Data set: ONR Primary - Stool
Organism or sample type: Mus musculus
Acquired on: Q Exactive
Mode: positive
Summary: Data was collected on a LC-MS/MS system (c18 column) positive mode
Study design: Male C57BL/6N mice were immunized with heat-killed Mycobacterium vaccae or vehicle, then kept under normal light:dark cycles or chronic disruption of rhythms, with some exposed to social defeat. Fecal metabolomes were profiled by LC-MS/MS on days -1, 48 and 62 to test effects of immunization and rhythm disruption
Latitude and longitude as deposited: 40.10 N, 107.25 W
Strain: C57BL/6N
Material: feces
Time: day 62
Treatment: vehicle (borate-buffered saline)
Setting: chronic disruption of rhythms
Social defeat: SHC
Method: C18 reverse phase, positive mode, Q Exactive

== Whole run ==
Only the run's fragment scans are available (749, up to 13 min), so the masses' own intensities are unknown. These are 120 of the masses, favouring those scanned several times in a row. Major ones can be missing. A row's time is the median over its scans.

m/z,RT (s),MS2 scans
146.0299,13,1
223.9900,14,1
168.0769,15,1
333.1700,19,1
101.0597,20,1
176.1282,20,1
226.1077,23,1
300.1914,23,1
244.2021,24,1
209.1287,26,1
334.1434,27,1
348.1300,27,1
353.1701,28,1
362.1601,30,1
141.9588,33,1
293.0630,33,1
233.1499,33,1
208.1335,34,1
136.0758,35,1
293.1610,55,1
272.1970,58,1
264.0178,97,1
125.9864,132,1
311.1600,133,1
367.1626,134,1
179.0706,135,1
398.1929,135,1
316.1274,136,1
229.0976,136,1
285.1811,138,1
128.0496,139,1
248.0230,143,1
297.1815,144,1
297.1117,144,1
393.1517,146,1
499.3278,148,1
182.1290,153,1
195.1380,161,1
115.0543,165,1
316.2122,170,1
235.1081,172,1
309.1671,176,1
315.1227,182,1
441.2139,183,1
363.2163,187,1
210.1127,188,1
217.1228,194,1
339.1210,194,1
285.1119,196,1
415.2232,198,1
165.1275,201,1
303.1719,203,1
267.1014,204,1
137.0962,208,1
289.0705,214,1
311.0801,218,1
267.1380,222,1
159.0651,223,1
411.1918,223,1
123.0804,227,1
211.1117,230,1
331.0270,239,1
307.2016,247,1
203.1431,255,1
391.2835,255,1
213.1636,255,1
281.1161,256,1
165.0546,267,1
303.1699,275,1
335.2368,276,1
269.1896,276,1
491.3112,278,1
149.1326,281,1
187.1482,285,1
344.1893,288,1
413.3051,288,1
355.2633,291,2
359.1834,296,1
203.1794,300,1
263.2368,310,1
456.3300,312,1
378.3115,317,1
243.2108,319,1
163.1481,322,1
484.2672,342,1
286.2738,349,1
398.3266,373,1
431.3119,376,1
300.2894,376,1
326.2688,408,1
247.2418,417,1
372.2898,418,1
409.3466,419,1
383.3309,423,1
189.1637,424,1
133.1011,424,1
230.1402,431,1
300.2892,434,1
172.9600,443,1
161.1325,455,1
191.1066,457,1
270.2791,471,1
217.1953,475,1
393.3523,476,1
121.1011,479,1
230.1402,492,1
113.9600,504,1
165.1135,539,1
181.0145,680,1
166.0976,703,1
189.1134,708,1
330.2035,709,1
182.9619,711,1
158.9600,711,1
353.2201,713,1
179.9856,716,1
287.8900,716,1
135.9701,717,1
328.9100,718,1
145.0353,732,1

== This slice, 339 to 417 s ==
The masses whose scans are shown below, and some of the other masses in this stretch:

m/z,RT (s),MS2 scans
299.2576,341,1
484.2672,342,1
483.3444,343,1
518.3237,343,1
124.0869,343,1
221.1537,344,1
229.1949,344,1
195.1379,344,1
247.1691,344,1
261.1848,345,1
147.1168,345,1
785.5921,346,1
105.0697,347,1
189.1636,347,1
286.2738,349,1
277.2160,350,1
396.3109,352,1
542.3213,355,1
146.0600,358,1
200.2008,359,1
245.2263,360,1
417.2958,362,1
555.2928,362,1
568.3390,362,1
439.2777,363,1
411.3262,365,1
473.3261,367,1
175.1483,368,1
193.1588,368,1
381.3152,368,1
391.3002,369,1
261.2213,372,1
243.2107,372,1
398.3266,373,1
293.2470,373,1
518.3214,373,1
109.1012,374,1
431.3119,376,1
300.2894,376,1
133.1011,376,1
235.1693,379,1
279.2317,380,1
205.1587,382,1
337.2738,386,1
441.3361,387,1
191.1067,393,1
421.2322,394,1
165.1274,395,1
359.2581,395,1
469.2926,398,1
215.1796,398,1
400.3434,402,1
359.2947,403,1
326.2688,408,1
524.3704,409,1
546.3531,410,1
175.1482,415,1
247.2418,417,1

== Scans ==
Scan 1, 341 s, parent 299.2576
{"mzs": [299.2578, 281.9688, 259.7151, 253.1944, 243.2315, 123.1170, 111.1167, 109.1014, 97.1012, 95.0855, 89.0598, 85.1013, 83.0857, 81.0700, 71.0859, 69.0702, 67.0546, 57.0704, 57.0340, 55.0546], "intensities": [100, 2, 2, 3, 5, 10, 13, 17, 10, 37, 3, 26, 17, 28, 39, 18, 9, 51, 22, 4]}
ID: Ion formula C18H35O3+; adduct and structure open. Likely class: Glycerolipids.
Annotated peaks: m/z 55.0546 C4H7+ | m/z 57.0340 C3H5O+ | m/z 57.0704 C4H9+ | m/z 67.0546 C5H7+ | m/z 69.0702 C5H9+ | m/z 71.0859 C5H11+ | m/z 81.0700 C6H9+ | m/z 83.0857 C6H11+ | m/z 85.1013 C6H13+ | m/z 95.0855 C7H11+ | m/z 97.1012 C7H13+ | m/z 109.1014 C8H13+ | m/z 111.1167 C8H15+ | m/z 123.1170 C9H15+ | m/z 243.2315 C15H31O2+ (loss of C3H4O) | m/z 299.2578 C18H35O3+ (precursor)

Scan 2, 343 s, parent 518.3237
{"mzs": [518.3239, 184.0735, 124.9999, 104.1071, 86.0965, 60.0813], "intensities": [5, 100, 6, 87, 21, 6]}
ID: Level 3: LPC 18:3 | C26H48NO7P | [M+H]+.
Annotated peaks: m/z 60.0813 C3H10N+ | m/z 86.0965 C5H12N+ | m/z 104.1071 C5H14NO+ | m/z 124.9999 C2H6O4P+ | m/z 184.0735 C5H15NO4P+ | m/z 518.3239 C26H49NO7P+ (precursor)

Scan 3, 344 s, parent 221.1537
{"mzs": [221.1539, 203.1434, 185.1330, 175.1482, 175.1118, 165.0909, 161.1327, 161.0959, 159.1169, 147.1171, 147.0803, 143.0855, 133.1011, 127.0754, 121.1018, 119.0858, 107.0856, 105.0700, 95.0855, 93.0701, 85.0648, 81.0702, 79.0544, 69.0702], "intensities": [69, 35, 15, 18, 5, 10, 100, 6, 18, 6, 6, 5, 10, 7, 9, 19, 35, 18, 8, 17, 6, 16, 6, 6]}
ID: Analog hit: Walleminone | C=C1CC(O)C(O)C(C)C(=O)CC2C1CC2(C)C | [M+H-H2O]+ | delta -14.0157 | -CH2. Ion formula C14H21O2+. Treat the relationship as a lead only.
Annotated peaks: m/z 69.0702 C5H9+ | m/z 79.0544 C6H7+ | m/z 81.0702 C6H9+ | m/z 93.0701 C7H9+ | m/z 95.0855 C7H11+ | m/z 105.0700 C8H9+ | m/z 107.0856 C8H11+ | m/z 119.0858 C9H11+ | m/z 121.1018 C9H13+ | m/z 127.0754 C7H11O2+ (loss of C7H10) | m/z 133.1011 C10H13+ (loss of C4H8O2) | m/z 143.0855 C11H11+ | m/z 147.0803 C10H11O+ (loss of C4H10O) | m/z 147.1171 C11H15+ (loss of C3H6O2) | m/z 159.1169 C12H15+ (loss of C2H6O2) | m/z 161.0959 C11H13O+ (loss of C3H8O) | m/z 161.1327 C12H17+ (loss of C2H4O2) | m/z 165.0909 C10H13O2+ (loss of C4H8) | m/z 175.1118 C12H15O+ (loss of C2H6O) | m/z 175.1482 C13H19+ (loss of CH2O2) | m/z 185.1330 C14H17+ (loss of 2 H2O) | m/z 203.1434 C14H19O+ (loss of H2O) | m/z 221.1539 C14H21O2+ (precursor)

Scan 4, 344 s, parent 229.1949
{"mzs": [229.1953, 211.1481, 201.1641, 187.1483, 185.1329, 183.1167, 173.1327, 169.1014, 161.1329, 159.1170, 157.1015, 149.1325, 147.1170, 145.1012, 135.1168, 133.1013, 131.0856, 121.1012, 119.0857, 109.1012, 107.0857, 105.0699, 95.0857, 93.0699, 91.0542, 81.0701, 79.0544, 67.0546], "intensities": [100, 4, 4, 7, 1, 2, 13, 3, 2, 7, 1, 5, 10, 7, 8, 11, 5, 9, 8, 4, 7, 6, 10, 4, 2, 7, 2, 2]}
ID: Ion formula C17H25+; adduct and structure open.
Annotated peaks: m/z 67.0546 C5H7+ | m/z 79.0544 C6H7+ | m/z 81.0701 C6H9+ | m/z 91.0542 C7H7+ | m/z 93.0699 C7H9+ | m/z 95.0857 C7H11+ | m/z 105.0699 C8H9+ | m/z 107.0857 C8H11+ | m/z 109.1012 C8H13+ | m/z 119.0857 C9H11+ | m/z 121.1012 C9H13+ | m/z 131.0856 C10H11+ (loss of C7H14) | m/z 133.1013 C10H13+ (loss of C7H12) | m/z 135.1168 C10H15+ (loss of C7H10) | m/z 145.1012 C11H13+ (loss of C6H12) | m/z 147.1170 C11H15+ (loss of C6H10) | m/z 149.1325 C11H17+ (loss of C6H8) | m/z 157.1015 C12H13+ (loss of C5H12) | m/z 159.1170 C12H15+ (loss of C5H10) | m/z 161.1329 C12H17+ (loss of C5H8) | m/z 173.1327 C13H17+ (loss of C4H8) | m/z 185.1329 C14H17+ (loss of C3H8) | m/z 187.1483 C14H19+ (loss of C3H6) | m/z 201.1641 C15H21+ (loss of C2H4) | m/z 229.1953 C17H25+ (precursor)

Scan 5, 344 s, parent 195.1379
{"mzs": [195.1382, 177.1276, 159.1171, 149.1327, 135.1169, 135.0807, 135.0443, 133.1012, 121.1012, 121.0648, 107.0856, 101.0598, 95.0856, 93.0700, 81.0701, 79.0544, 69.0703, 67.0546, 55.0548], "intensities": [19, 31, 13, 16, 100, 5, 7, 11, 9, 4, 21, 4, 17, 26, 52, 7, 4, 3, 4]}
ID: Likely formula C12H18O2 ([M+H]+, ion C12H19O2+). Likely class: Lactones.
Annotated peaks: m/z 79.0544 C6H7+ | m/z 81.0701 C6H9+ | m/z 93.0700 C7H9+ | m/z 95.0856 C7H11+ | m/z 101.0598 C5H9O2+ (loss of C7H10) | m/z 107.0856 C8H11+ (loss of C4H8O2) | m/z 121.1012 C9H13+ (loss of C3H6O2) | m/z 133.1012 C10H13+ (loss of C2H6O2) | m/z 135.0807 C9H11O+ (loss of C3H8O) | m/z 135.1169 C10H15+ (loss of C2H4O2) | m/z 149.1327 C11H17+ (loss of CH2O2) | m/z 159.1171 C12H15+ (loss of 2 H2O) | m/z 177.1276 C12H17O+ (loss of H2O) | m/z 195.1382 C12H19O2+ (precursor)

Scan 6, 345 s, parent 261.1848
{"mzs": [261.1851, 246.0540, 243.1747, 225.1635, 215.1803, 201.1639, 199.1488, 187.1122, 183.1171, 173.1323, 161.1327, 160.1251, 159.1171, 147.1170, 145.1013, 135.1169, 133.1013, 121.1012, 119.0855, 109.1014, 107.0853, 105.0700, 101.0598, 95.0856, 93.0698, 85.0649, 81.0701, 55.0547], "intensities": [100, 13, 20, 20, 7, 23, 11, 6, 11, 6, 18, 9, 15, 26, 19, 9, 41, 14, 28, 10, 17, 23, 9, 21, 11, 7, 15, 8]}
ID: Ion formula C17H25O2+; adduct and structure open. Possibly formed in the source.
Annotated peaks: m/z 55.0547 C4H7+ | m/z 81.0701 C6H9+ | m/z 85.0649 C5H9O+ | m/z 93.0698 C7H9+ | m/z 95.0856 C7H11+ | m/z 101.0598 C5H9O2+ | m/z 105.0700 C8H9+ | m/z 107.0853 C8H11+ | m/z 109.1014 C8H13+ | m/z 119.0855 C9H11+ | m/z 121.1012 C9H13+ | m/z 133.1013 C10H13+ | m/z 135.1169 C10H15+ | m/z 145.1013 C11H13+ | m/z 147.1170 C11H15+ | m/z 159.1171 C12H15+ | m/z 160.1251 C12H16+• | m/z 161.1327 C12H17+ | m/z 173.1323 C13H17+ (loss of C4H8O2) | m/z 183.1171 C14H15+ | m/z 187.1122 C13H15O+ (loss of C4H10O) | m/z 199.1488 C15H19+ (loss of C2H6O2) | m/z 201.1639 C15H21+ (loss of C2H4O2) | m/z 215.1803 C16H23+ (loss of CH2O2) | m/z 225.1635 C17H21+ (loss of 2 H2O) | m/z 243.1747 C17H23O+ (loss of H2O) | m/z 261.1851 C17H25O2+ (precursor)

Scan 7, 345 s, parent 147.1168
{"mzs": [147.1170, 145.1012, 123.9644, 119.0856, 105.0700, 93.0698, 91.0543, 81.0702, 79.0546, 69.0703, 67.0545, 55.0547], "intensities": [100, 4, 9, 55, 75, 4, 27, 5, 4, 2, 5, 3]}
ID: Ion formula C11H15+; adduct and structure open.
Annotated peaks: m/z 55.0547 C4H7+ (loss of C7H8) | m/z 67.0545 C5H7+ (loss of C6H8) | m/z 79.0546 C6H7+ (loss of C5H8) | m/z 81.0702 C6H9+ (loss of C5H6) | m/z 91.0543 C7H7+ (loss of C4H8) | m/z 93.0698 C7H9+ (loss of C4H6) | m/z 105.0700 C8H9+ (loss of C3H6) | m/z 119.0856 C9H11+ (loss of C2H4) | m/z 147.1170 C11H15+ (precursor)

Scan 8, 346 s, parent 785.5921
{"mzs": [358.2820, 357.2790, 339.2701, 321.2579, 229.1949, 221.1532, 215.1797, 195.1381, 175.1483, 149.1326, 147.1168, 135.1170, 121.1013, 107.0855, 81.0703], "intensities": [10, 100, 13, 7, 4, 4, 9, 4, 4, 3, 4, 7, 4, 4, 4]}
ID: Ion formula C48H81O8+; adduct and structure open. Likely class: Steroids and steroid derivatives.
Annotated peaks: m/z 81.0703 C6H9+ | m/z 135.1170 C10H15+ | m/z 195.1381 C12H19O2+ | m/z 215.1797 C16H23+ | m/z 221.1532 C14H21O2+ | m/z 321.2579 C24H33+ | m/z 339.2701 C24H35O+ | m/z 357.2790 C24H37O2+

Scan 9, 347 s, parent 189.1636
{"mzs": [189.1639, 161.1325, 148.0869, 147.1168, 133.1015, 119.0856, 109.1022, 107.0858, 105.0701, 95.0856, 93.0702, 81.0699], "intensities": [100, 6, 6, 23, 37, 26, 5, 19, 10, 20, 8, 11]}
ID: Ion formula C14H21+; adduct and structure open.
Annotated peaks: m/z 81.0699 C6H9+ | m/z 93.0702 C7H9+ (loss of C7H12) | m/z 95.0856 C7H11+ (loss of C7H10) | m/z 105.0701 C8H9+ (loss of C6H12) | m/z 107.0858 C8H11+ (loss of C6H10) | m/z 109.1022 C8H13+ (loss of C6H8) | m/z 119.0856 C9H11+ (loss of C5H10) | m/z 133.1015 C10H13+ (loss of C4H8) | m/z 147.1168 C11H15+ (loss of C3H6) | m/z 161.1325 C12H17+ (loss of C2H4) | m/z 189.1639 C14H21+ (precursor)

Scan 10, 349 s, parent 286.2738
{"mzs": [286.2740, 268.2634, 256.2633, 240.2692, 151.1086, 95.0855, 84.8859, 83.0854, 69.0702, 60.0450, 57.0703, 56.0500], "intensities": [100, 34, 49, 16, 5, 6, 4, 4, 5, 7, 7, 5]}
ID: Likely formula C17H35NO2 ([M+H]+, ion C17H36NO2+).
Candidates for C17H35NO2 [M+H]+, with the chance of each: 3-dehydro-15-methylhexadecasphinganine, CC(C)CCCCCCCCCCCC(=O)C(N)CO (0.14) | 2-amino-1-hydroxyheptadecan-3-one, CCCCCCCCCCCCCCC(=O)C(N)CO (0.04) | none of these (0.82)
Annotated peaks: m/z 56.0500 C3H6N+ | m/z 57.0703 C4H9+ | m/z 60.0450 C2H6NO+ | m/z 69.0702 C5H9+ | m/z 83.0854 C6H11+ | m/z 95.0855 C7H11+ | m/z 240.2692 C16H34N+ (loss of CH2O2) | m/z 256.2633 C16H34NO+ (loss of CH2O) | m/z 268.2634 C17H34NO+ (loss of H2O) | m/z 286.2740 C17H36NO2+ (precursor)

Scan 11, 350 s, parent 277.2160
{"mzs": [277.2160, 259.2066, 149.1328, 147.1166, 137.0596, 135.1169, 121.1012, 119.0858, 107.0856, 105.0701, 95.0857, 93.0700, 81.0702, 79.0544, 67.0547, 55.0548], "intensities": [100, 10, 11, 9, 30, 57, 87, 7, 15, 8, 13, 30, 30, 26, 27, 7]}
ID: Ion formula C18H29O2+; adduct and structure open. Likely class: Fatty Acyls.
Annotated peaks: m/z 55.0548 C4H7+ | m/z 67.0547 C5H7+ | m/z 79.0544 C6H7+ | m/z 81.0702 C6H9+ | m/z 93.0700 C7H9+ | m/z 95.0857 C7H11+ | m/z 105.0701 C8H9+ | m/z 107.0856 C8H11+ | m/z 119.0858 C9H11+ | m/z 121.1012 C9H13+ | m/z 135.1169 C10H15+ | m/z 137.0596 C8H9O2+ | m/z 147.1166 C11H15+ | m/z 149.1328 C11H17+ | m/z 259.2066 C18H27O+ (loss of H2O) | m/z 277.2160 C18H29O2+ (precursor)

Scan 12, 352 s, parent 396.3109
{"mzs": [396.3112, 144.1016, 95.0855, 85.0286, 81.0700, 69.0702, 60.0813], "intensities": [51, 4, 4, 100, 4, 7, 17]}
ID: Ion formula C23H42NO4+; adduct and structure open. Likely class: Fatty Acyls.
Annotated peaks: m/z 60.0813 C3H10N+ | m/z 69.0702 C5H9+ | m/z 85.0286 C4H5O2+ | m/z 95.0855 C7H11+ | m/z 396.3112 C23H42NO4+ (precursor)

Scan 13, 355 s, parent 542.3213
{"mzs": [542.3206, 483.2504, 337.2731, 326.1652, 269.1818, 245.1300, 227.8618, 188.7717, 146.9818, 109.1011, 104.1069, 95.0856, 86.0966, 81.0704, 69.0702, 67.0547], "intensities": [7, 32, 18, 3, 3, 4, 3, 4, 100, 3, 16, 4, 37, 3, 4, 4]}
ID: Likely formula C26H50NO7P ([M+Na]+, ion C26H50NNaO7P+). Likely class: Glycerophospholipids.
Annotated peaks: m/z 67.0547 C5H7+ | m/z 69.0702 C5H9+ | m/z 86.0966 C5H12N+ | m/z 95.0856 C7H11+ | m/z 104.1069 C5H14NO+ | m/z 146.9818 C2H5NaO4P+ | m/z 483.2504 C23H41NaO7P+ (loss of C3H9N) | m/z 542.3206 C26H50NNaO7P+ (precursor)

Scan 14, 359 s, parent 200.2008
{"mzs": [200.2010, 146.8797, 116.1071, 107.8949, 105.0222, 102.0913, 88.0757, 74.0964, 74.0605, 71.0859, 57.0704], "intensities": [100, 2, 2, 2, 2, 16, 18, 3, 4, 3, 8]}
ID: Likely formula C12H25NO ([M+H]+, ion C12H26NO+). Likely class: Fatty Acyls.
Candidates for C12H25NO [M+H]+, with the chance of each: Dodecanamide, CCCCCCCCCCCC(N)=O (0.38) | N,N-Dimethyldecanamide, CCCCCCCCCC(=O)N(C)C (0.06) | none of these (0.56)
Annotated peaks: m/z 57.0704 C4H9+ | m/z 71.0859 C5H11+ | m/z 74.0605 C3H8NO+ | m/z 74.0964 C4H12N+ | m/z 88.0757 C4H10NO+ | m/z 102.0913 C5H12NO+ (loss of C7H14) | m/z 116.1071 C6H14NO+ (loss of C6H12) | m/z 200.2010 C12H26NO+ (precursor)

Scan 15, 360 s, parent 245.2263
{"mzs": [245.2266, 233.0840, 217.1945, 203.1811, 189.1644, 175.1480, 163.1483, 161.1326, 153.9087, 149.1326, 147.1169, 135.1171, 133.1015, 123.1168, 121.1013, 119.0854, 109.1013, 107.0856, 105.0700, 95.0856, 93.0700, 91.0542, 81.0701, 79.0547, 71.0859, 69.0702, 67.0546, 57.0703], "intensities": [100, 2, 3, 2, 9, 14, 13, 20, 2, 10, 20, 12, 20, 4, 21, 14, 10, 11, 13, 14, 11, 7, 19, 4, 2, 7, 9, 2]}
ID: Ion formula C18H29+; adduct and structure open.
Annotated peaks: m/z 57.0703 C4H9+ | m/z 67.0546 C5H7+ | m/z 69.0702 C5H9+ | m/z 71.0859 C5H11+ | m/z 79.0547 C6H7+ | m/z 81.0701 C6H9+ | m/z 91.0542 C7H7+ | m/z 93.0700 C7H9+ | m/z 95.0856 C7H11+ | m/z 105.0700 C8H9+ | m/z 107.0856 C8H11+ | m/z 109.1013 C8H13+ | m/z 119.0854 C9H11+ | m/z 121.1013 C9H13+ | m/z 123.1168 C9H15+ | m/z 133.1015 C10H13+ | m/z 135.1171 C10H15+ | m/z 147.1169 C11H15+ (loss of C7H14) | m/z 149.1326 C11H17+ (loss of C7H12) | m/z 161.1326 C12H17+ (loss of C6H12) | m/z 163.1483 C12H19+ (loss of C6H10) | m/z 175.1480 C13H19+ (loss of C5H10) | m/z 189.1644 C14H21+ (loss of C4H8) | m/z 217.1945 C16H25+ (loss of C2H4) | m/z 245.2266 C18H29+ (precursor)

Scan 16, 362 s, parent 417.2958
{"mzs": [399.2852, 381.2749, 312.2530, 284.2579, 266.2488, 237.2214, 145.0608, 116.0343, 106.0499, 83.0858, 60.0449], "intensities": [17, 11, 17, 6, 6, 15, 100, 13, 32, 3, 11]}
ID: Likely formula C21H40N2O6 ([M+H]+, ion C21H41N2O6+). Likely class: Carboxylic acids and derivatives.
Candidates for C21H40N2O6 [M+H]+, with the chance of each: CCCCCCCCCCCCCC(O)CC(=O)NCC(=O)NC(CO)C(=O)O (in silico) (0.15) | CC(C)CCCCCCCCCCC(O)CC(=O)NCC(=O)NC(CO)C(=O)O (in silico) (0.06) | none of these (0.79)
Annotated peaks: m/z 60.0449 C2H6NO+ | m/z 106.0499 C3H8NO3+ | m/z 116.0343 C4H6NO3+ | m/z 145.0608 C5H9N2O3+ | m/z 237.2214 C16H29O+ | m/z 266.2488 C17H32NO+ | m/z 284.2579 C17H34NO2+ | m/z 312.2530 C18H34NO3+ | m/z 381.2749 C21H37N2O4+ (loss of 2 H2O) | m/z 399.2852 C21H39N2O5+ (loss of H2O)

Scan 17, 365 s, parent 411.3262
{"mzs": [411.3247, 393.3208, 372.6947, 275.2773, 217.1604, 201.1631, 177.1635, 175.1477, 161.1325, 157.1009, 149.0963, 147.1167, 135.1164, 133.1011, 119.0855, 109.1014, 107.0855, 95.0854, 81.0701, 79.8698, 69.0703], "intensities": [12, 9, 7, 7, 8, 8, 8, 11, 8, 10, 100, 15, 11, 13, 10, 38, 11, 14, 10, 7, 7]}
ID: Ion formula C28H43O2+; adduct and structure open.
Annotated peaks: m/z 69.0703 C5H9+ | m/z 81.0701 C6H9+ | m/z 95.0854 C7H11+ | m/z 107.0855 C8H11+ | m/z 109.1014 C8H13+ | m/z 119.0855 C9H11+ | m/z 133.1011 C10H13+ | m/z 135.1164 C10H15+ | m/z 147.1167 C11H15+ | m/z 149.0963 C10H13O+ | m/z 157.1009 C12H13+ | m/z 161.1325 C12H17+ | m/z 175.1477 C13H19+ | m/z 177.1635 C13H21+ | m/z 201.1631 C15H21+ | m/z 411.3247 C28H43O2+ (precursor)

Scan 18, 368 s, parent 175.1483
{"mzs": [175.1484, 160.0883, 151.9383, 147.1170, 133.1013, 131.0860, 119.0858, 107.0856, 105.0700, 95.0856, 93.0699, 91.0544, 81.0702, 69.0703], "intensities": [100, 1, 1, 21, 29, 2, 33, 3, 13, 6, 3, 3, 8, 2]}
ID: Ion formula C13H19+; adduct and structure open.
Annotated peaks: m/z 69.0703 C5H9+ | m/z 81.0702 C6H9+ (loss of C7H10) | m/z 91.0544 C7H7+ (loss of C6H12) | m/z 93.0699 C7H9+ (loss of C6H10) | m/z 95.0856 C7H11+ (loss of C6H8) | m/z 105.0700 C8H9+ (loss of C5H10) | m/z 107.0856 C8H11+ (loss of C5H8) | m/z 119.0858 C9H11+ (loss of C4H8) | m/z 131.0860 C10H11+ (loss of C3H8) | m/z 133.1013 C10H13+ (loss of C3H6) | m/z 147.1170 C11H15+ (loss of C2H4) | m/z 175.1484 C13H19+ (precursor)

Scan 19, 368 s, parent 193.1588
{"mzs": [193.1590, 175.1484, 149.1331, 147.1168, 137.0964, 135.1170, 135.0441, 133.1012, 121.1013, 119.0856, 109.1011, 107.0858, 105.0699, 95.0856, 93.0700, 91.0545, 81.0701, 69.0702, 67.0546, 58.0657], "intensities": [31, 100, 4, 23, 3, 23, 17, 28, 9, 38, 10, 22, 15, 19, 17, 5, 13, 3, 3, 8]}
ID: Ion formula C13H21O+; adduct and structure open.
Annotated peaks: m/z 81.0701 C6H9+ | m/z 91.0545 C7H7+ | m/z 93.0700 C7H9+ | m/z 95.0856 C7H11+ (loss of C6H10O) | m/z 105.0699 C8H9+ (loss of C5H12O) | m/z 107.0858 C8H11+ (loss of C5H10O) | m/z 109.1011 C8H13+ (loss of C5H8O) | m/z 119.0856 C9H11+ (loss of C4H10O) | m/z 121.1013 C9H13+ (loss of C4H8O) | m/z 133.1012 C10H13+ (loss of C3H8O) | m/z 135.1170 C10H15+ (loss of C3H6O) | m/z 147.1168 C11H15+ (loss of C2H6O) | m/z 175.1484 C13H19+ (loss of H2O) | m/z 193.1590 C13H21O+ (precursor)

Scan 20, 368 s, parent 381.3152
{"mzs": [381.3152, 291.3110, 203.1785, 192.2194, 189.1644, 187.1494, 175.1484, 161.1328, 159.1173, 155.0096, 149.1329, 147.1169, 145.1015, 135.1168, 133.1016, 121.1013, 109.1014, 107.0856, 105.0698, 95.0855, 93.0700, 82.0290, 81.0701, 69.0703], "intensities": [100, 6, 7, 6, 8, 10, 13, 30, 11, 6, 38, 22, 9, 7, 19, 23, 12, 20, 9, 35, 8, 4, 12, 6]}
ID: Ion formula C27H41O+; adduct and structure open.
Annotated peaks: m/z 69.0703 C5H9+ | m/z 81.0701 C6H9+ | m/z 93.0700 C7H9+ | m/z 95.0855 C7H11+ | m/z 105.0698 C8H9+ | m/z 107.0856 C8H11+ | m/z 109.1014 C8H13+ | m/z 121.1013 C9H13+ | m/z 133.1016 C10H13+ | m/z 135.1168 C10H15+ | m/z 145.1015 C11H13+ | m/z 147.1169 C11H15+ | m/z 149.1329 C11H17+ | m/z 159.1173 C12H15+ | m/z 161.1328 C12H17+ | m/z 175.1484 C13H19+ | m/z 189.1644 C14H21+ | m/z 381.3152 C27H41O+ (precursor)

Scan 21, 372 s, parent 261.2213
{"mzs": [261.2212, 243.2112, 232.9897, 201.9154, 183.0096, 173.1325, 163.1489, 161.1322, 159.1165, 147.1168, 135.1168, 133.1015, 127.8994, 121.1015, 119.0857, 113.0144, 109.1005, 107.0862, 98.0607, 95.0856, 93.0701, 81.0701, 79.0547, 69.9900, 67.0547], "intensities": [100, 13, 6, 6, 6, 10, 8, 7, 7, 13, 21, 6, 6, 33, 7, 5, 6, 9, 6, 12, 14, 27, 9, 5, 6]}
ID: Ion formula C18H29O+; adduct and structure open.
Annotated peaks: m/z 67.0547 C5H7+ | m/z 79.0547 C6H7+ | m/z 81.0701 C6H9+ | m/z 93.0701 C7H9+ | m/z 95.0856 C7H11+ | m/z 107.0862 C8H11+ | m/z 109.1005 C8H13+ | m/z 119.0857 C9H11+ | m/z 121.1015 C9H13+ | m/z 133.1015 C10H13+ | m/z 135.1168 C10H15+ | m/z 147.1168 C11H15+ | m/z 159.1165 C12H15+ | m/z 161.1322 C12H17+ | m/z 163.1489 C12H19+ (loss of C6H10O) | m/z 173.1325 C13H17+ (loss of C5H12O) | m/z 243.2112 C18H27+ (loss of H2O) | m/z 261.2212 C18H29O+ (precursor)

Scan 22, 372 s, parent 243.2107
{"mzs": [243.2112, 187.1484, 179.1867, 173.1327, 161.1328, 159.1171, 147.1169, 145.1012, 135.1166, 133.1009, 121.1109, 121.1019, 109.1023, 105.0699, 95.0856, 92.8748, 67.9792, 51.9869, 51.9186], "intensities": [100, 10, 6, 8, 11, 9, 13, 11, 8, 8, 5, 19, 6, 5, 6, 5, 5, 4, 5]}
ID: Ion formula C18H27+; adduct and structure open.
Annotated peaks: m/z 95.0856 C7H11+ | m/z 105.0699 C8H9+ | m/z 109.1023 C8H13+ | m/z 121.1019 C9H13+ | m/z 133.1009 C10H13+ | m/z 135.1166 C10H15+ | m/z 145.1012 C11H13+ (loss of C7H14) | m/z 147.1169 C11H15+ (loss of C7H12) | m/z 159.1171 C12H15+ (loss of C6H12) | m/z 161.1328 C12H17+ (loss of C6H10) | m/z 173.1327 C13H17+ (loss of C5H10) | m/z 187.1484 C14H19+ (loss of C4H8) | m/z 243.2112 C18H27+ (precursor)

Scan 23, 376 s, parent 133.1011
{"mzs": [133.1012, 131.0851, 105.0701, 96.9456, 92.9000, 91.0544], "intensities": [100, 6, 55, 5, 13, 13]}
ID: Ion formula C10H13+; adduct and structure open.
Annotated peaks: m/z 91.0544 C7H7+ (loss of C3H6) | m/z 105.0701 C8H9+ (loss of C2H4) | m/z 133.1012 C10H13+ (precursor)

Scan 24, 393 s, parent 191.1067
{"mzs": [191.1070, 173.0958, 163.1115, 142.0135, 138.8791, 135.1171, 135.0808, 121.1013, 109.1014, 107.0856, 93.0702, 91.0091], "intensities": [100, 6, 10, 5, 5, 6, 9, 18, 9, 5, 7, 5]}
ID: Ion formula C12H15O2+; adduct and structure open.
Annotated peaks: m/z 93.0702 C7H9+ (loss of C5H6O2) | m/z 107.0856 C8H11+ (loss of C4H4O2) | m/z 109.1014 C8H13+ (loss of C4H2O2) | m/z 121.1013 C9H13+ (loss of C3H2O2) | m/z 135.0808 C9H11O+ (loss of C3H4O) | m/z 135.1171 C10H15+ (loss of C2O2) | m/z 163.1115 C11H15O+ (loss of CO) | m/z 173.0958 C12H13O+ (loss of H2O) | m/z 191.1070 C12H15O2+ (precursor)

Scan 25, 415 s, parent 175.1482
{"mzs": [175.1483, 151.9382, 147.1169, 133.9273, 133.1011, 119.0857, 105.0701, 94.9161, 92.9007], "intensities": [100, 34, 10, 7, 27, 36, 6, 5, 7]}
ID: Ion formula C13H19+; adduct and structure open.
Annotated peaks: m/z 105.0701 C8H9+ (loss of C5H10) | m/z 119.0857 C9H11+ (loss of C4H8) | m/z 133.1011 C10H13+ (loss of C3H6) | m/z 147.1169 C11H15+ (loss of C2H4) | m/z 175.1483 C13H19+ (precursor)

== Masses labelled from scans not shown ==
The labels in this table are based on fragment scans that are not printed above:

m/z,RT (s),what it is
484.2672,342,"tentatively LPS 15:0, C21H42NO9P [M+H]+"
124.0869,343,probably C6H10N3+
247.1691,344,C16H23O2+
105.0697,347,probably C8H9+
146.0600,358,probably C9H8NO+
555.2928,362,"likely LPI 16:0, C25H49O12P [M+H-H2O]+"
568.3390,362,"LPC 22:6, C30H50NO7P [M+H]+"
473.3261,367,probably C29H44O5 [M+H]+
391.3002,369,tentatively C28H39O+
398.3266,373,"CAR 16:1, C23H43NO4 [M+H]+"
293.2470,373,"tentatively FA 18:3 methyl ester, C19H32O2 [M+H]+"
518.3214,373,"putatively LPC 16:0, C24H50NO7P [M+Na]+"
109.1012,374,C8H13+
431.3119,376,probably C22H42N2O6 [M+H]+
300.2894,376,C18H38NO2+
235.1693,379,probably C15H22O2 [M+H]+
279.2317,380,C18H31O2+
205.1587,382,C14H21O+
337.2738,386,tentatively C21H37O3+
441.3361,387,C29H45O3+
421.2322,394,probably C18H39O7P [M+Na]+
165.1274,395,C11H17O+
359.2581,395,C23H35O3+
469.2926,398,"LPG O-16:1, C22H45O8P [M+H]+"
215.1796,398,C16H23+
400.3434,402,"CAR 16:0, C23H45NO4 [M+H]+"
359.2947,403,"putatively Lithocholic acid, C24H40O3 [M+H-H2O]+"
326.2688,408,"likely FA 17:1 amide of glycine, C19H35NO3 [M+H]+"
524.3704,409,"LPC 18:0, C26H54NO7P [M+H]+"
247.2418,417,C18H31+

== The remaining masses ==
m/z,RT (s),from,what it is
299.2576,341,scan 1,C18H35O3+
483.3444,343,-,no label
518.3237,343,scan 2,"LPC 18:3, C26H48NO7P [M+H]+"
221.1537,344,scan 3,C14H21O2+
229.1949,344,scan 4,C17H25+
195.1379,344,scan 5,probably C12H18O2 [M+H]+
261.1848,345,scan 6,C17H25O2+
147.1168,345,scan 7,C11H15+
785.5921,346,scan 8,C48H81O8+
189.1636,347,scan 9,C14H21+
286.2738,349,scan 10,probably C17H35NO2 [M+H]+
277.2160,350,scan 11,C18H29O2+
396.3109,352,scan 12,C23H42NO4+
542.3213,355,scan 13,probably C26H50NO7P [M+Na]+
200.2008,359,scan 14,probably C12H25NO [M+H]+
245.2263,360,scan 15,C18H29+
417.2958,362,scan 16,probably C21H40N2O6 [M+H]+
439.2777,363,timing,probably [M+Na]+ of the molecule that gives 417.2958 (C21H40N2O6)
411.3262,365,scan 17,C28H43O2+
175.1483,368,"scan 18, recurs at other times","C13H19+ (perhaps background, or a peak's tail)"
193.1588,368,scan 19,C13H21O+
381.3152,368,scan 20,C27H41O+
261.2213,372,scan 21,C18H29O+
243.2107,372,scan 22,C18H27+
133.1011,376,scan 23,C10H13+
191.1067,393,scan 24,C12H15O2+
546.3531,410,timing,probably [M+Na]+ of the molecule that gives 524.3704 (LPC 18:0)
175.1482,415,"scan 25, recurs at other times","C13H19+ (perhaps background, or a peak's tail)"

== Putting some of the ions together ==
- At 362 s, 2 masses probably come from one molecule, C21H40N2O6: 417.2958 [M+H]+ and 439.2777 [M+Na]+.
- At 409 s, 2 masses probably come from one molecule, LPC 18:0 (C26H54NO7P): 524.3704 [M+H]+ and 546.3531 [M+Na]+.